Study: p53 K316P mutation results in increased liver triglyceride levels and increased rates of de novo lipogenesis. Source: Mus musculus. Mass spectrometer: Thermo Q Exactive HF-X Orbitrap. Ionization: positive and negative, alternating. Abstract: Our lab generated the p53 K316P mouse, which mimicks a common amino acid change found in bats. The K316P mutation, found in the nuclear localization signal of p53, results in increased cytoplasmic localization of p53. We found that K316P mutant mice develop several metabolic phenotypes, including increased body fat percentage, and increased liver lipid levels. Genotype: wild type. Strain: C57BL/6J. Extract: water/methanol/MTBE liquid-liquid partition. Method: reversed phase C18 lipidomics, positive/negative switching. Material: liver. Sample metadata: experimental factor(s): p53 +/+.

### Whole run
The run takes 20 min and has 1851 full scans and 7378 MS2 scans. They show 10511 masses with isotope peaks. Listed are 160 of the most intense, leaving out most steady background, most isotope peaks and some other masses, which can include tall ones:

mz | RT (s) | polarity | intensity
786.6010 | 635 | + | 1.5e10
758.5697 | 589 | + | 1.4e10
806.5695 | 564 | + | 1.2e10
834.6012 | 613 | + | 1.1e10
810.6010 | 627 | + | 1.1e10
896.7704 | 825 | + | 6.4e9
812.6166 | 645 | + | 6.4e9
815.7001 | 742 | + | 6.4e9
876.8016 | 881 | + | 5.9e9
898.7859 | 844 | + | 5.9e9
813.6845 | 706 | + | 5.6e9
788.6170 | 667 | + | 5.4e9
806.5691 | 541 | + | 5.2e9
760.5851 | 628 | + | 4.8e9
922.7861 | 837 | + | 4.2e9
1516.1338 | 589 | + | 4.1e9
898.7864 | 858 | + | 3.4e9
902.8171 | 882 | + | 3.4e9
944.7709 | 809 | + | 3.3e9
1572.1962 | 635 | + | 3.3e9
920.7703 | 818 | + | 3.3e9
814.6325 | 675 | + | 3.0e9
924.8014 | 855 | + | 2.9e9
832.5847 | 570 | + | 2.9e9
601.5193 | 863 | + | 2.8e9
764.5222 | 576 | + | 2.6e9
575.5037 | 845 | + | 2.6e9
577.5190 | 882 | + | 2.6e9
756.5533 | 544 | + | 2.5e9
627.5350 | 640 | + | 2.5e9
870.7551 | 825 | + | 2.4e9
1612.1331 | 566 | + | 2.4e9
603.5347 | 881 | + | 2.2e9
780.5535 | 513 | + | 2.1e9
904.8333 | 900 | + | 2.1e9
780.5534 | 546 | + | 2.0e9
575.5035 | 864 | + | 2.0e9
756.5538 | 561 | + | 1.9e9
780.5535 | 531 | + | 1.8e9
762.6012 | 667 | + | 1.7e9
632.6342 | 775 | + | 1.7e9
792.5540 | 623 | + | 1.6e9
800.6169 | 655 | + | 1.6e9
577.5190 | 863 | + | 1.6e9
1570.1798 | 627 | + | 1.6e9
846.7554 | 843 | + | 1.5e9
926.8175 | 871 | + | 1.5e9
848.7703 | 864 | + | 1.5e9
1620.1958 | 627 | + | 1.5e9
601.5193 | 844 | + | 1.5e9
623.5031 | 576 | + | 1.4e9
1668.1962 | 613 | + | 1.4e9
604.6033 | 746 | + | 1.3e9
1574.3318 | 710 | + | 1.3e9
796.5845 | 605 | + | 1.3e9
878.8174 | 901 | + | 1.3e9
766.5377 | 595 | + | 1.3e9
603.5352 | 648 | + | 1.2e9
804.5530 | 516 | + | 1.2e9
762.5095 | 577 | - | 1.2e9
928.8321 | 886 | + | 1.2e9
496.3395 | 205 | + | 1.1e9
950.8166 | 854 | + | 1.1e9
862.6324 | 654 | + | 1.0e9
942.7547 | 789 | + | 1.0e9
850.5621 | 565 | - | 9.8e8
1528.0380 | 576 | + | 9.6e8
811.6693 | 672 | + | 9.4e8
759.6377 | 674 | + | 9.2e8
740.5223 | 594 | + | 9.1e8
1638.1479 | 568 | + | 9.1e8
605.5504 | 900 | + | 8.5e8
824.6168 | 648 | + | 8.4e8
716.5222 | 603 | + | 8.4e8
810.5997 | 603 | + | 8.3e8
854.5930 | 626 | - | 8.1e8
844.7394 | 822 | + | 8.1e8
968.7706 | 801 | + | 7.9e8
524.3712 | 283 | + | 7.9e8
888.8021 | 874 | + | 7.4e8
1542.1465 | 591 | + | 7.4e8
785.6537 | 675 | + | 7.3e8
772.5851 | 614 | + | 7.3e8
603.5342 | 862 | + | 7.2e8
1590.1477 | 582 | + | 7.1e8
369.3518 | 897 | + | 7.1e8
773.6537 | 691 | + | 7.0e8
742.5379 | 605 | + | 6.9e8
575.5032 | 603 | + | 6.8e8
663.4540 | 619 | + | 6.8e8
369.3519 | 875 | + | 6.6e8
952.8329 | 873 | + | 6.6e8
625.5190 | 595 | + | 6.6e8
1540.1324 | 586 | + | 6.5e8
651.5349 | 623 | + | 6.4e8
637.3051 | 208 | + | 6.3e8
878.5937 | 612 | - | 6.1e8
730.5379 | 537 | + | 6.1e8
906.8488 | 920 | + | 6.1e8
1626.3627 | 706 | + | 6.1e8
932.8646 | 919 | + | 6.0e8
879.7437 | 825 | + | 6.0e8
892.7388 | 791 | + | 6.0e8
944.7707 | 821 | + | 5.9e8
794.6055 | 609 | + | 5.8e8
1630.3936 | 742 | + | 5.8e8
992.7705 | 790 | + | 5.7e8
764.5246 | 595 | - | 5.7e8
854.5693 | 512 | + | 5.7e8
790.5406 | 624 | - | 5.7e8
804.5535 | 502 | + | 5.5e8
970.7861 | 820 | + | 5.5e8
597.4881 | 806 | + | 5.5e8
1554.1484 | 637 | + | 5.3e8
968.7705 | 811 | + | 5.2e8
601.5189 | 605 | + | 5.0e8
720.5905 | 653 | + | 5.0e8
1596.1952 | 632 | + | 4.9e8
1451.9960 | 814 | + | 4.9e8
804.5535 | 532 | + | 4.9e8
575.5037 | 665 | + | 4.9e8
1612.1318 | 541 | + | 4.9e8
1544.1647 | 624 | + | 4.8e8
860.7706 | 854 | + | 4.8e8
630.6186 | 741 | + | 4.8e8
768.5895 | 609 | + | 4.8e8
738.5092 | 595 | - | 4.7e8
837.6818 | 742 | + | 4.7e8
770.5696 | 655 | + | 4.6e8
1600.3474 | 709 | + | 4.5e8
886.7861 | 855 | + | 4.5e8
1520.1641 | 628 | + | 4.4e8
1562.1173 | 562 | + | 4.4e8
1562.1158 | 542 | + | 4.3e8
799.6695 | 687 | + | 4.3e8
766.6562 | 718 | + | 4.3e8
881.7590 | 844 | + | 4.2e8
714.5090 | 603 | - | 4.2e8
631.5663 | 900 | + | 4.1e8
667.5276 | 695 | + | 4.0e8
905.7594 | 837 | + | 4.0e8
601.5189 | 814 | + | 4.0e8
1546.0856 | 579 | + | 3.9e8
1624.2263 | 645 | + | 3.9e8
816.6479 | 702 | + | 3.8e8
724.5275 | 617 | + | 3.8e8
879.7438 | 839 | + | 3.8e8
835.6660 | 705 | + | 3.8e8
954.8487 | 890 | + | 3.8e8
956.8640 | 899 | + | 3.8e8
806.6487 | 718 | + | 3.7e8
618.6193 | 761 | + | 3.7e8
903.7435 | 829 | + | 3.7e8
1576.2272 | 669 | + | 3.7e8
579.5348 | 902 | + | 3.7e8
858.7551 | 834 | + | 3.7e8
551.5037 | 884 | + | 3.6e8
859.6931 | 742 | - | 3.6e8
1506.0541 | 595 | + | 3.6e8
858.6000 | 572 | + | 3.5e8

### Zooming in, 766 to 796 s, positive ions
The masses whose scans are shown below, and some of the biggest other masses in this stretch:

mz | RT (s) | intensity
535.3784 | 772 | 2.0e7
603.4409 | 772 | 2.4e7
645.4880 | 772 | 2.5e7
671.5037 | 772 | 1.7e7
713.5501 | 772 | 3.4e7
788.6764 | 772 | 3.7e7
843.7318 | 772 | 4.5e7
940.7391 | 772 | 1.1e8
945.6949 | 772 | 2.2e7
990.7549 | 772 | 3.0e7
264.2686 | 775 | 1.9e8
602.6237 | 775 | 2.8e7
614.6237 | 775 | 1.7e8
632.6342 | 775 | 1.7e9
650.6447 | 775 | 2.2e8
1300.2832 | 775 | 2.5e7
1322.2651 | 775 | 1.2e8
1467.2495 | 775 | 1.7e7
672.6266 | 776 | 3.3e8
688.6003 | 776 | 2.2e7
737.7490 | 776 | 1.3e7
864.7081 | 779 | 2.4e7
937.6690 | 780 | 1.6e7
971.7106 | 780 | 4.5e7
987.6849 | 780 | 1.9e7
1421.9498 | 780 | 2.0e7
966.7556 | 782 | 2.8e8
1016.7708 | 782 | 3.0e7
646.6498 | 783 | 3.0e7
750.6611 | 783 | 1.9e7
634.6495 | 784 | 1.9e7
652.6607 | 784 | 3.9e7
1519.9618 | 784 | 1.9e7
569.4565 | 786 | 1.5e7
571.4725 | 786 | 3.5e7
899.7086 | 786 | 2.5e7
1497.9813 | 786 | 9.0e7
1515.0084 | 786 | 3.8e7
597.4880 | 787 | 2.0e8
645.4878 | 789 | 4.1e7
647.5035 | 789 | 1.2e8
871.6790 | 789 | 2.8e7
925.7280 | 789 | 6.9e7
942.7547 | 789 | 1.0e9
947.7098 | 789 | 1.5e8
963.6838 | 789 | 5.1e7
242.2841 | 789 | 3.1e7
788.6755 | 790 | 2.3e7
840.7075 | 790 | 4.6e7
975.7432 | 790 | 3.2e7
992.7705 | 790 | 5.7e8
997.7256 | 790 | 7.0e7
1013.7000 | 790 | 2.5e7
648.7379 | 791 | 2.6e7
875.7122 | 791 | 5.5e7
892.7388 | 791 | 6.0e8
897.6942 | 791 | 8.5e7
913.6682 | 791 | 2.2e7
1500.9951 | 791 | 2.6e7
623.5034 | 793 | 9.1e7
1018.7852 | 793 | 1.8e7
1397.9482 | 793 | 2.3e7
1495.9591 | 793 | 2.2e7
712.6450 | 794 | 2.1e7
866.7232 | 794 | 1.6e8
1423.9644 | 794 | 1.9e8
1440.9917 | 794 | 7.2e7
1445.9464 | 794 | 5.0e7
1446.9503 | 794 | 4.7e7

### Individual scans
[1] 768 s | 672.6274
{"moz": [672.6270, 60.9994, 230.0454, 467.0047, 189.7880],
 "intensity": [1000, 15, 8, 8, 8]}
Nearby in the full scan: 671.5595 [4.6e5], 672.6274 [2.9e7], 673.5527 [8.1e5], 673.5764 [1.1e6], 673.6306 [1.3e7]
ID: Ion formula C42H83NNaO3+; adduct and structure open. This ion alone may not settle the call.

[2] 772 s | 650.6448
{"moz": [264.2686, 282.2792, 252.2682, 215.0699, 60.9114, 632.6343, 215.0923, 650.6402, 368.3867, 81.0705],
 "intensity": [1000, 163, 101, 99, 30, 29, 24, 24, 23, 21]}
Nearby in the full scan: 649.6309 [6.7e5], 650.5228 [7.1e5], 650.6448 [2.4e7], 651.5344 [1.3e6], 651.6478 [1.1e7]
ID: Elutes with scan 1, and together they fit one molecule, C42H83NO3, as [M+Na]+ there and [M+H]+ here. [M+H]+ of Cer 18:1;O2/24:0, C42H83NO3 (rule-based lipid annotation).

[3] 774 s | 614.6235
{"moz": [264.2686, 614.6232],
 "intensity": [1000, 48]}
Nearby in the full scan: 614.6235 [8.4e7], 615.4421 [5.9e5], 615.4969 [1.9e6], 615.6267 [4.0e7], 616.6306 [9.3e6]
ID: Probably Cer 42:1;O2, C42H83NO3, as [M+H-2H2O]+. Confidence 0.88.

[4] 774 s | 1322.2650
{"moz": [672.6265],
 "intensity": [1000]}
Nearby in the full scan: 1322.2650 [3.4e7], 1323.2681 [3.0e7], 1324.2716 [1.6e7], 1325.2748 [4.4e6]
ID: Elutes with scan 2, and together they fit one molecule, C42H83NO3, as [M+H]+ there and [2M+Na]+ here. That would make the ion C84H166N2NaO6+.

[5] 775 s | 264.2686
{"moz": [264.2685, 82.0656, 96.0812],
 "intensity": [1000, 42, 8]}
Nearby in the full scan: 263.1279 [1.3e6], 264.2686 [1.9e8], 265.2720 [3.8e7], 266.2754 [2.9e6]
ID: Appears at about the same time as scan 2, which has this ion among its fragments, so it may be a piece broken off in the ion source. Going by this scan only: Ion formula C18H34N+; adduct and structure open. Confidence 0.99.

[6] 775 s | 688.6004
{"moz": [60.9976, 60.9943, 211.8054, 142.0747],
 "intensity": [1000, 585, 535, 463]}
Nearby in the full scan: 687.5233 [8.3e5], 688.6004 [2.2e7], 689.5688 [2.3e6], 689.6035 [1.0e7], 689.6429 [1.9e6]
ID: Comes out with scan 2, and together they fit one molecule, C42H83NO3, as [M+H]+ there and [M+K]+ here. The ion is then C42H83KNO3+.

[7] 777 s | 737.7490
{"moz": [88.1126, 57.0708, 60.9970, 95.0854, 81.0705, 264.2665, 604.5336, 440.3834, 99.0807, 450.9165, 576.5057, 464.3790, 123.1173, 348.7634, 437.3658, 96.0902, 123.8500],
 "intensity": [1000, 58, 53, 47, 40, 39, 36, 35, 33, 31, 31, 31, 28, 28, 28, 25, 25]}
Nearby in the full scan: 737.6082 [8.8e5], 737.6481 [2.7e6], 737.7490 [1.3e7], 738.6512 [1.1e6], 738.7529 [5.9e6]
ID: Small ions: 88.1126 C5H14N+, 57.0708 C4H9+. Tentative formulas, best first: C47H97N2O3+, score 0.78. The first would be C47H96N2O3 as [M+H]+.

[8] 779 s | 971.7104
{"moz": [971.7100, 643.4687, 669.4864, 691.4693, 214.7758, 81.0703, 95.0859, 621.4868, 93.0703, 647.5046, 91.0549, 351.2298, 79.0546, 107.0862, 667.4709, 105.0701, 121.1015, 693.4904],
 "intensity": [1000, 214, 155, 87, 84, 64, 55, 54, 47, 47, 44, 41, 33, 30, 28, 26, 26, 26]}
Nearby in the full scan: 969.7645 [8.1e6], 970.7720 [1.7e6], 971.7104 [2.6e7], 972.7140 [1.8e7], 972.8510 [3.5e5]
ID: Ion formula C63H96NaO6+; adduct and structure open. Confidence 0.94.

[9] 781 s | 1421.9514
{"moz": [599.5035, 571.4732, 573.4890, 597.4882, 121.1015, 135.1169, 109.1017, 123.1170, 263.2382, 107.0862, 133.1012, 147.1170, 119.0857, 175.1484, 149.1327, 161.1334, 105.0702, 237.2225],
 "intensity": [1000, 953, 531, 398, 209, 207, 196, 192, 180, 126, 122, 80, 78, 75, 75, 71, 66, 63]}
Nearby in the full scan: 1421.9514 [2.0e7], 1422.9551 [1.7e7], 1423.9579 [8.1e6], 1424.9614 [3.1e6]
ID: Ion formula C79H139O17P2+; adduct and structure open. Much of the strong signal is not assigned to this ion.

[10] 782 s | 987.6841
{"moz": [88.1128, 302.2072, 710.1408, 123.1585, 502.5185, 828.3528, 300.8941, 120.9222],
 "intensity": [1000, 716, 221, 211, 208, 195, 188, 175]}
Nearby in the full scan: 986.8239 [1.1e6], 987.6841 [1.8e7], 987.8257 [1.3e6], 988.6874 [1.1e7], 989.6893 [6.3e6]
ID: Appears at about the same time as scan 8, and the two masses fit one molecule, C63H96O6, as [M+Na]+ there and [M+K]+ here. So this ion is probably C63H96KO6+.

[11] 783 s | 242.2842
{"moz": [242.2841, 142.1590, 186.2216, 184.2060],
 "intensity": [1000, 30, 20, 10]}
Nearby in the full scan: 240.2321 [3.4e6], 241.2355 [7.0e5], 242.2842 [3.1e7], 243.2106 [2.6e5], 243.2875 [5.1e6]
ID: Precursor loses C4H8 to 186.2216. Fragment formulas: 186.2216 C12H28N+, 142.1590 C9H20N+. [M]+ of C16H36N; probably Tetrabutylammonium, CCCC[N+](CCCC)(CCCC)CCCC or a near isomer. Confidence 0.88.
Ranked candidates for C16H36N [M]+: Tetrabutylammonium, CCCC[N+](CCCC)(CCCC)CCCC: 0.48 | other: 0.52

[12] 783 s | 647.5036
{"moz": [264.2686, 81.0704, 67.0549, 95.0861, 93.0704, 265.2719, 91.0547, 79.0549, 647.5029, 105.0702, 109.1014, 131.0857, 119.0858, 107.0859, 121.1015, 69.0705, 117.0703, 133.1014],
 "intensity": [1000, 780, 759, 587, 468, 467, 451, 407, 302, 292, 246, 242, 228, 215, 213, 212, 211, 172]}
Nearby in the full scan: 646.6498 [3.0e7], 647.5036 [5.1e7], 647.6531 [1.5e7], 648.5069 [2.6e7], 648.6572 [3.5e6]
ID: Best ion formula, uncertain: C43H67O4+. A better scan would help confirm this. Confidence 0.86.

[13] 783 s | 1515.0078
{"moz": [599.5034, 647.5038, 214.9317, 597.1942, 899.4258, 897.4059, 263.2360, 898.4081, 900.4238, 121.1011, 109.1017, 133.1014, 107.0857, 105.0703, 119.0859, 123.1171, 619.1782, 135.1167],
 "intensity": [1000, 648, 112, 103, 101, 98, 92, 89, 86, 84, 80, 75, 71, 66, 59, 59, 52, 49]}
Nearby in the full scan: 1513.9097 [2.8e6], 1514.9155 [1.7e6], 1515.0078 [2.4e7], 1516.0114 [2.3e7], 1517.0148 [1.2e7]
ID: Best ion formula, uncertain: C85H146NO17P2+. Much of the strong signal is not assigned to this ion.

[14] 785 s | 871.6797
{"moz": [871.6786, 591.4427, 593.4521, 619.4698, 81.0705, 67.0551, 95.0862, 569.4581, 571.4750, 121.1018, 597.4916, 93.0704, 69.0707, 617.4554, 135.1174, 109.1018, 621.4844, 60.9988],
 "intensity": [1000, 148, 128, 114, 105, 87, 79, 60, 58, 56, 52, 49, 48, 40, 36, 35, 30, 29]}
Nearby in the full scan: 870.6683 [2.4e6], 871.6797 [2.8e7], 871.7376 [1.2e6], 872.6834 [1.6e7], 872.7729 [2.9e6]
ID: Best ion formula, uncertain: C55H92NaO6+.

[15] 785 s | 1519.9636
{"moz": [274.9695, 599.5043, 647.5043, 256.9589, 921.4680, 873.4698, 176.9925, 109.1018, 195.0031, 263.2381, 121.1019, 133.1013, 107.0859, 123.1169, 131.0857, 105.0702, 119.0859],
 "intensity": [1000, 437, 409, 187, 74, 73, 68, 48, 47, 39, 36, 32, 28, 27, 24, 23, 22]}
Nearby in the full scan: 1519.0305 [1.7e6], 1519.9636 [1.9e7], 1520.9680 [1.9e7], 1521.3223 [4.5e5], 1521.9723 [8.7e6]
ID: Elutes with scan 13, and together they fit one molecule, C85H142O17P2, as [M+NH4]+ there and [M+Na]+ here. Assigned product ions: 274.9695 C3H10NaO9P2+, 256.9589 C3H8NaO8P2+, 176.9925 C3H7NaO5P+, 109.1018 C8H13+. Probably CL 76:12, C85H142O17P2, as [M+Na]+. Confidence 0.84.

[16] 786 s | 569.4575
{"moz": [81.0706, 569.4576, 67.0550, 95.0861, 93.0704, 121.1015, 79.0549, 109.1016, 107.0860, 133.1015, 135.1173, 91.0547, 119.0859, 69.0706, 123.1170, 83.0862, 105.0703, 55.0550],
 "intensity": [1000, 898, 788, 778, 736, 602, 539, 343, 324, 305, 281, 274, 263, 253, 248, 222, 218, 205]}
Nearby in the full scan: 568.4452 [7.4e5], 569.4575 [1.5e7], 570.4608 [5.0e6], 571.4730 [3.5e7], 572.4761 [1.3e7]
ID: Comes out with scan 14, whose fragments include this mass, so it may be a piece formed before the scan. Without that clue: Peaks explained: 121.1015 C9H13+, 95.0861 C7H11+, 93.0704 C7H9+, 81.0706 C6H9+, 79.0549 C6H7+, 67.0550 C5H7+. Best ion formula, uncertain: C37H61O4+.

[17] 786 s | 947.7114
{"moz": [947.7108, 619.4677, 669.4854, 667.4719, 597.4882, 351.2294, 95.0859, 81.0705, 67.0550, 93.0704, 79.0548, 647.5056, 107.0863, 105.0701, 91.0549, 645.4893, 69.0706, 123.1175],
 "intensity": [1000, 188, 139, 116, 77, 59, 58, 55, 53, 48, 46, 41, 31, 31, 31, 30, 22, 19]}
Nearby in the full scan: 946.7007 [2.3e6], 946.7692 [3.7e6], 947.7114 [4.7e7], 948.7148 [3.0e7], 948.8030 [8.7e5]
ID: Fragment formulas: 669.4854 C43H66NaO4+, 351.2294 C22H32NaO2+. Ion formula C61H96NaO6+; adduct and structure open. Confidence 0.95. Class: Glycerolipids.

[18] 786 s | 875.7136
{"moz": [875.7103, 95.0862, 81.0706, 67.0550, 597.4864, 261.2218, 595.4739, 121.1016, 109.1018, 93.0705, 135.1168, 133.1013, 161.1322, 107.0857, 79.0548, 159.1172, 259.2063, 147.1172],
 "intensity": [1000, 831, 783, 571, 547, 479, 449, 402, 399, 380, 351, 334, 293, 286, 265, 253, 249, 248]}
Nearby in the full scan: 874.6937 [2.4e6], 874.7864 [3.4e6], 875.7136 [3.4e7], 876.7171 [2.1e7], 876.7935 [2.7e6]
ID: Small ions: 121.1016 C9H13+, 109.1018 C8H13+, 95.0862 C7H11+, 81.0706 C6H9+, 67.0550 C5H7+.

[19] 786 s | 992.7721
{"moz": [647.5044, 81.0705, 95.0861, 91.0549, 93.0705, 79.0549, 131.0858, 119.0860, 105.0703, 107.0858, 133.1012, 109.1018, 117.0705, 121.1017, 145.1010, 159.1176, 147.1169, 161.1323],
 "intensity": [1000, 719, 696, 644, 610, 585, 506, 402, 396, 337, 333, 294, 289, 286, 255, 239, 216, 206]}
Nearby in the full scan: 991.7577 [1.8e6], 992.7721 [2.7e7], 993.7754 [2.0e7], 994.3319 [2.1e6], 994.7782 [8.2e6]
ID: Fragment formulas: 647.5044 C43H67O4+, 95.0861 C7H11+, 93.0705 C7H9+, 91.0549 C7H7+, 81.0705 C6H9+, 79.0549 C6H7+. Level 3: TG 62:14 | C65H98O6 | [M+NH4]+.

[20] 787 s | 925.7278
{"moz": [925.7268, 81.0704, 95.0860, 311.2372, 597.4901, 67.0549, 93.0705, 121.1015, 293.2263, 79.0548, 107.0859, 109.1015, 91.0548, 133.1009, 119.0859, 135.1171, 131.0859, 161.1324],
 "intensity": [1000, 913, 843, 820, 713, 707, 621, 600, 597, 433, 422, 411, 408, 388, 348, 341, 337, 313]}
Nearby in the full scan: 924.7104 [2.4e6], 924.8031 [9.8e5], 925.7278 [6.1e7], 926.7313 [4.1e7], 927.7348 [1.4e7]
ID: Appears at about the same time as scan 17, and together they fit one molecule, C61H96O6, as [M+Na]+ there and [M+H]+ here. So this ion is probably C61H97O6+.

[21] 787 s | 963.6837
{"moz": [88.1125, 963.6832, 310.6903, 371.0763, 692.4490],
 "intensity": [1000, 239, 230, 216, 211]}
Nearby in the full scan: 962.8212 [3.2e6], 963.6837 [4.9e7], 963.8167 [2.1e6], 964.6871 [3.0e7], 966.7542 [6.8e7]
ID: Appears at about the same time as scan 17, and together they fit one molecule, C61H96O6, as [M+Na]+ there and [M+K]+ here. That would make the ion C61H96KO6+.

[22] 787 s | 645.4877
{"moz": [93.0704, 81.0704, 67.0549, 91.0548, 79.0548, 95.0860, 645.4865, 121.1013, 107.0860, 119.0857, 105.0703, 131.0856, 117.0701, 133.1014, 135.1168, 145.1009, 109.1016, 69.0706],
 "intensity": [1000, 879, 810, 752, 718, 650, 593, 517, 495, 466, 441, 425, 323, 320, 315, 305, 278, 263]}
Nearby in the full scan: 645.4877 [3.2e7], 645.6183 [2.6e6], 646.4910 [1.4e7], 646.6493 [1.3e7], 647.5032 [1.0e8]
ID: Appears at about the same time as scan 17, which has this ion among its fragments, so it may be a piece formed before the scan. Without that clue: Small ions: 93.0704 C7H9+, 91.0548 C7H7+, 81.0704 C6H9+, 79.0548 C6H7+, 67.0549 C5H7+. Possible markers: 91.0548 (benzyl or tropylium).

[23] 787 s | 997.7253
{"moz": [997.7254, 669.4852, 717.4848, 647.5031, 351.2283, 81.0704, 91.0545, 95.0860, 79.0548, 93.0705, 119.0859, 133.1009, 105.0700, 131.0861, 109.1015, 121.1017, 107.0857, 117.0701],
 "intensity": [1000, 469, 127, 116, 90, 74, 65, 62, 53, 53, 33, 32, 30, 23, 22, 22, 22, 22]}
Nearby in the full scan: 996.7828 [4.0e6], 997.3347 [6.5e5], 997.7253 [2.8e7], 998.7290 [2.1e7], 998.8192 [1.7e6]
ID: Comes out with scan 19, and together they fit one molecule, C65H98O6, as [M+NH4]+ there and [M+Na]+ here. That would make the ion C65H98NaO6+.

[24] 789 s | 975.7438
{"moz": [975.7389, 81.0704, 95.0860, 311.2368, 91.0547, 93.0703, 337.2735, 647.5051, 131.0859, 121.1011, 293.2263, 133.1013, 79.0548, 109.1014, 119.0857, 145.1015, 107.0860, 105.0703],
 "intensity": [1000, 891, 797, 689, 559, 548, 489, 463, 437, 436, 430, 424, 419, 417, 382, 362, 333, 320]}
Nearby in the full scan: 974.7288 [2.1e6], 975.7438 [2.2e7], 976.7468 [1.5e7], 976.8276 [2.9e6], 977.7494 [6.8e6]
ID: Comes out with scan 19, and together they fit one molecule, C65H98O6, as [M+NH4]+ there and [M+H]+ here. Without that clue: Small ions: 131.0859 C10H11+, 95.0860 C7H11+, 93.0703 C7H9+, 91.0547 C7H7+, 81.0704 C6H9+. Possible markers: 91.0547 (benzyl or tropylium).

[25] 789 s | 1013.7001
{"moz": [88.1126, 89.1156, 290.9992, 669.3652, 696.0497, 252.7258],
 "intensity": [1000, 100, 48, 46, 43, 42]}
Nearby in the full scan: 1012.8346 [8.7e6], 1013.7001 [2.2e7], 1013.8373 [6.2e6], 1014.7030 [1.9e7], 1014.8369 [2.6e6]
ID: Comes out with scan 19, and together they fit one molecule, C65H98O6, as [M+NH4]+ there and [M+K]+ here. The ion is then C65H98KO6+.

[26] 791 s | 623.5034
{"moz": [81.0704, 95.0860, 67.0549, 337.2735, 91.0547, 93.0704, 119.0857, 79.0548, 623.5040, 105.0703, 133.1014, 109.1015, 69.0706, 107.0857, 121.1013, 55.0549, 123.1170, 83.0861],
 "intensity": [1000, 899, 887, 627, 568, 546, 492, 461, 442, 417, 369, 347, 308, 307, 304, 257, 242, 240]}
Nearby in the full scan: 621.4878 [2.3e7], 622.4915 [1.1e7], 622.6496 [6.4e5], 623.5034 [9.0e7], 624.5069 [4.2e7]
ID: Best ion formula, uncertain: C41H67O4+.

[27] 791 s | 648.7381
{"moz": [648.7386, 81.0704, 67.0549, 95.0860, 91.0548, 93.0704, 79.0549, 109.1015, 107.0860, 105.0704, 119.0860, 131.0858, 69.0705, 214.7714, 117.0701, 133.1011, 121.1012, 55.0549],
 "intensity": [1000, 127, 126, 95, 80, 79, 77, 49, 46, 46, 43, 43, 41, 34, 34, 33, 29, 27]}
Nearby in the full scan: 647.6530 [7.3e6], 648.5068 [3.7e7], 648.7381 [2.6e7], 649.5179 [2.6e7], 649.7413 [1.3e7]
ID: Small ions: 95.0860 C7H11+, 93.0704 C7H9+, 91.0548 C7H7+, 81.0704 C6H9+, 67.0549 C5H7+. Possible markers: 91.0548 (benzyl or tropylium). Tentative formulas, best first: C45H94N+, score 0.71. The spectrum may be mixed.

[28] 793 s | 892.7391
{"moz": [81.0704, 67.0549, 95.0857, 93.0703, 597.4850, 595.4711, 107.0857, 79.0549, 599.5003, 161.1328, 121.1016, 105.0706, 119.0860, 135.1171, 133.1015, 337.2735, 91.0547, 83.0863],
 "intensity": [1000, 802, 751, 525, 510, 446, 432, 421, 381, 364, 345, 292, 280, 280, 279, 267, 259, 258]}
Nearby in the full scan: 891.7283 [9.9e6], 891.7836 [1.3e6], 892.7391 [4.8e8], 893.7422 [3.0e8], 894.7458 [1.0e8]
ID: Best ion formula, uncertain: C57H98NO6+.

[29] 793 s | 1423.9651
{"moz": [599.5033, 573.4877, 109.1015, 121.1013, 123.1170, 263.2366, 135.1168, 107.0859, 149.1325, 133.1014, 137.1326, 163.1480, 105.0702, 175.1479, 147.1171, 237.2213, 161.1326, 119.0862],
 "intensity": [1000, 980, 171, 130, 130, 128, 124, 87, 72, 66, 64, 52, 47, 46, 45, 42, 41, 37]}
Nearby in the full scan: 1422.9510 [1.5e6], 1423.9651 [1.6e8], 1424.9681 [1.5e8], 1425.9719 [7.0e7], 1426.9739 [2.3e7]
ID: Ion formula C79H141O17P2+; adduct and structure open. Much of the strong signal is not assigned to this ion.

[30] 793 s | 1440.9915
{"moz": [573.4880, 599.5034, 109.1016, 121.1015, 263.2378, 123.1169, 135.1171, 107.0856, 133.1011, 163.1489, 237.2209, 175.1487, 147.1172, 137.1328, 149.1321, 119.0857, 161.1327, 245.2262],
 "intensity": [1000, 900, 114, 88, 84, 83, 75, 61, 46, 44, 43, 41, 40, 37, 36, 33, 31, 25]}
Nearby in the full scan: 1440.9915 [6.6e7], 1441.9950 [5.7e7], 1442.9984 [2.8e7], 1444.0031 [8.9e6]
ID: Comes out with scan 29, and the two masses fit one molecule, C79H140O17P2, as [M+H]+ there and [M+NH4]+ here. So this ion is probably C79H144NO17P2+.

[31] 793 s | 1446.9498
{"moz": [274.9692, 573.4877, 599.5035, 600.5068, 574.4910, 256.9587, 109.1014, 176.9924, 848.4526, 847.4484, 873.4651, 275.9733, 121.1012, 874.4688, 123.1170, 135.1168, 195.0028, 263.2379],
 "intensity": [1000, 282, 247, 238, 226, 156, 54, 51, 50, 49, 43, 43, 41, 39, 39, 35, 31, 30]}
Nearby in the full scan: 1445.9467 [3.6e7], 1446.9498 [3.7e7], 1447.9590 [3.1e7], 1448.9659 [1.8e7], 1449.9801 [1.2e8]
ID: Best ion formula, uncertain: C79H140NaO17P2+. What was isolated is the M+1 isotope of that ion. Confidence 0.69.

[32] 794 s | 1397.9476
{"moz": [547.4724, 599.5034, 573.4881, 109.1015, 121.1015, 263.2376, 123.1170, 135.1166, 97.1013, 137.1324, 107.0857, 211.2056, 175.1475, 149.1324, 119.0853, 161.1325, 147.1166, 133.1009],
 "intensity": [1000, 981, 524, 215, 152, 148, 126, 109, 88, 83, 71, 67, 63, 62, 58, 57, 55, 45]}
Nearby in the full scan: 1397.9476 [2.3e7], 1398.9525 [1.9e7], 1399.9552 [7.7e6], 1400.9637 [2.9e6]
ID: Ion formula C77H139O17P2+; adduct and structure open. Much of the strong signal is not assigned to this ion.

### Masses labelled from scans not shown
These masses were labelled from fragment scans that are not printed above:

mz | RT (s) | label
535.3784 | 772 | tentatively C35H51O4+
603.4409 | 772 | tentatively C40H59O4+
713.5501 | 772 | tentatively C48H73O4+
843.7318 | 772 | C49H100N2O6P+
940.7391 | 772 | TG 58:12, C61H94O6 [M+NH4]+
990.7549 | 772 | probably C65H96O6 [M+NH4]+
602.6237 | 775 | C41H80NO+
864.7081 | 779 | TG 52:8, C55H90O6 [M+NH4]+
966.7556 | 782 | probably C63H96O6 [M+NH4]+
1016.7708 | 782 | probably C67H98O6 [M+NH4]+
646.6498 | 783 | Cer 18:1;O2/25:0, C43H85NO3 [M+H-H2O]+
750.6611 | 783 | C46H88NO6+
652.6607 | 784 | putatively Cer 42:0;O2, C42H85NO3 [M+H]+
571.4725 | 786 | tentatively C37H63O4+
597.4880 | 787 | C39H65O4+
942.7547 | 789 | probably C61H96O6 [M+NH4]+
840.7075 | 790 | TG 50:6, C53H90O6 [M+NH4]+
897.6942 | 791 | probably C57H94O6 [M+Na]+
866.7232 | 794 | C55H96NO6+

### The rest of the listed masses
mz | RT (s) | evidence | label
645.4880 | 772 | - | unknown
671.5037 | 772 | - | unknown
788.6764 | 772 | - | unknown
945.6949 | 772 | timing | probably [M+Na]+ of the molecule that gives 940.7391 (TG 58:12)
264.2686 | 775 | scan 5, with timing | C18H34N+, probably an in-source fragment of the molecule that gives 650.6447 (Cer 18:1;O2/24:0)
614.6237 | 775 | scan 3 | likely Cer 42:1;O2, C42H83NO3 [M+H-2H2O]+
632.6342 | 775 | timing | probably [M+H-H2O]+ of the molecule that gives 650.6447 (Cer 18:1;O2/24:0)
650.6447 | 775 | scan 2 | Cer 18:1;O2/24:0, C42H83NO3 [M+H]+
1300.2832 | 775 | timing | probably [2M+H]+ of the molecule that gives 650.6447 (Cer 18:1;O2/24:0)
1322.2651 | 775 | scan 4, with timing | probably [2M+Na]+ of the molecule that gives 650.6447 (Cer 18:1;O2/24:0)
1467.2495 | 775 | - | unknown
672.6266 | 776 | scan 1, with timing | probably [M+Na]+ of the molecule that gives 650.6447 (Cer 18:1;O2/24:0)
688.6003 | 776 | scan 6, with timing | probably [M+K]+ of the molecule that gives 650.6447 (Cer 18:1;O2/24:0)
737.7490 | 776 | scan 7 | unknown
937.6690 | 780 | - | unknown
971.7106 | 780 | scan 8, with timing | probably [M+Na]+ of the molecule that gives 966.7556 (C63H96O6)
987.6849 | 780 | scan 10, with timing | probably [M+K]+ of the molecule that gives 966.7556 (C63H96O6)
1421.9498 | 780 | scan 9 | probably C79H139O17P2+ (the spectrum may be mixed)
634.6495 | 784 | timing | probably [M+H-H2O]+ of the molecule that gives 652.6607 (putatively Cer 42:0;O2)
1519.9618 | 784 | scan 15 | likely CL 76:12, C85H142O17P2 [M+Na]+
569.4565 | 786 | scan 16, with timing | C37H61O4+, probably an in-source fragment of the molecule that gives 871.6790 (tentatively C55H92NaO6+)
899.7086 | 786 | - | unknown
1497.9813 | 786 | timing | probably [M+H]+ of the molecule that gives 1519.9618 (likely CL 76:12)
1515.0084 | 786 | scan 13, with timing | probably [M+NH4]+ of the molecule that gives 1519.9618 (likely CL 76:12)
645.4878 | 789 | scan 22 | unknown
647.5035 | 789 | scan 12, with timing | C43H67O4+, probably an in-source fragment of the molecule that gives 992.7705 (TG 62:14)
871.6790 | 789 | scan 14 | tentatively C55H92NaO6+
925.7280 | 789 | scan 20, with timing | probably [M+H]+ of the molecule that gives 942.7547 (C61H96O6)
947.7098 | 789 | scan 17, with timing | probably [M+Na]+ of the molecule that gives 942.7547 (C61H96O6)
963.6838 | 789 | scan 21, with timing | probably [M+K]+ of the molecule that gives 942.7547 (C61H96O6)
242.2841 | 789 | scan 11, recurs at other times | likely Tetrabutylammonium or an isomer, C16H36N [M]+, usually a lab contaminant (perhaps background, or a peak's tail)
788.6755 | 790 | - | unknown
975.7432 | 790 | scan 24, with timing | probably [M+H]+ of the molecule that gives 992.7705 (TG 62:14)
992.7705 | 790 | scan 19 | TG 62:14, C65H98O6 [M+NH4]+
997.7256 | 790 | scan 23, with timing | probably [M+Na]+ of the molecule that gives 992.7705 (TG 62:14)
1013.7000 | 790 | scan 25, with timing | probably [M+K]+ of the molecule that gives 992.7705 (TG 62:14)
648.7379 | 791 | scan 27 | unknown
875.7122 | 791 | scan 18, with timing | probably [M+H]+ of the molecule that gives 897.6942 (C57H94O6)
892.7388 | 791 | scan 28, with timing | probably [M+NH4]+ of the molecule that gives 897.6942 (C57H94O6)
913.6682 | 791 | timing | probably [M+K]+ of the molecule that gives 897.6942 (C57H94O6)
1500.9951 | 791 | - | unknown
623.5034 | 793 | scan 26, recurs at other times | tentatively C41H67O4+ (perhaps background, or a peak's tail)
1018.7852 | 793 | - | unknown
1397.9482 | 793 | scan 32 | probably C77H139O17P2+ (the spectrum may be mixed)
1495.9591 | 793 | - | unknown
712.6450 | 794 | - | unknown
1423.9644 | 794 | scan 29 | probably C79H141O17P2+ (the spectrum may be mixed), which with 1445.9464 and 1440.9917 fits [M+H]+ of C79H140O17P2
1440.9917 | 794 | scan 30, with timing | probably [M+NH4]+ of the molecule that gives 1423.9644 (C79H140O17P2)
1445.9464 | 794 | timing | probably [M+Na]+ of the molecule that gives 1423.9644 (C79H140O17P2)
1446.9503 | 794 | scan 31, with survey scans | probably an isotope peak of 1445.9464

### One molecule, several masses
- At 772 s, 2 masses probably come from one molecule, TG 58:12 (C61H94O6): 940.7391 [M+NH4]+ and 945.6949 [M+Na]+.
- At 775 s, 7 masses probably come from one molecule, Cer 18:1;O2/24:0 (C42H83NO3): 650.6447 [M+H]+, 672.6266 [M+Na]+, 688.6003 [M+K]+, 632.6342 [M+H-H2O]+, 1300.2832 [2M+H]+, 1322.2651 [2M+Na]+ and 264.2686 fragment.
- At 782 s, 3 masses probably come from one molecule, C63H96O6: 966.7556 [M+NH4]+, 971.7106 [M+Na]+ and 987.6849 [M+K]+.
- At 784 s, 3 masses probably come from one molecule, likely CL 76:12 (C85H142O17P2): 1519.9618 [M+Na]+, 1497.9813 [M+H]+ and 1515.0084 [M+NH4]+.
- At 784 s, 2 masses probably come from one molecule, putatively Cer 42:0;O2 (C42H85NO3): 652.6607 [M+H]+ and 634.6495 [M+H-H2O]+.
- At 789 s, 4 masses probably come from one molecule, C61H96O6: 942.7547 [M+NH4]+, 925.7280 [M+H]+, 947.7098 [M+Na]+ and 963.6838 [M+K]+.
- At 790 s, 5 masses probably come from one molecule, TG 62:14 (C65H98O6): 992.7705 [M+NH4]+, 975.7432 [M+H]+, 997.7256 [M+Na]+, 1013.7000 [M+K]+ and 647.5035 fragment.
- At 791 s, 4 masses probably come from one molecule, C57H94O6: 897.6942 [M+Na]+, 875.7122 [M+H]+, 892.7388 [M+NH4]+ and 913.6682 [M+K]+.
- At 794 s, 3 masses probably come from one molecule, C79H140O17P2: 1423.9644 [M+H]+, 1445.9464 [M+Na]+ and 1440.9917 [M+NH4]+.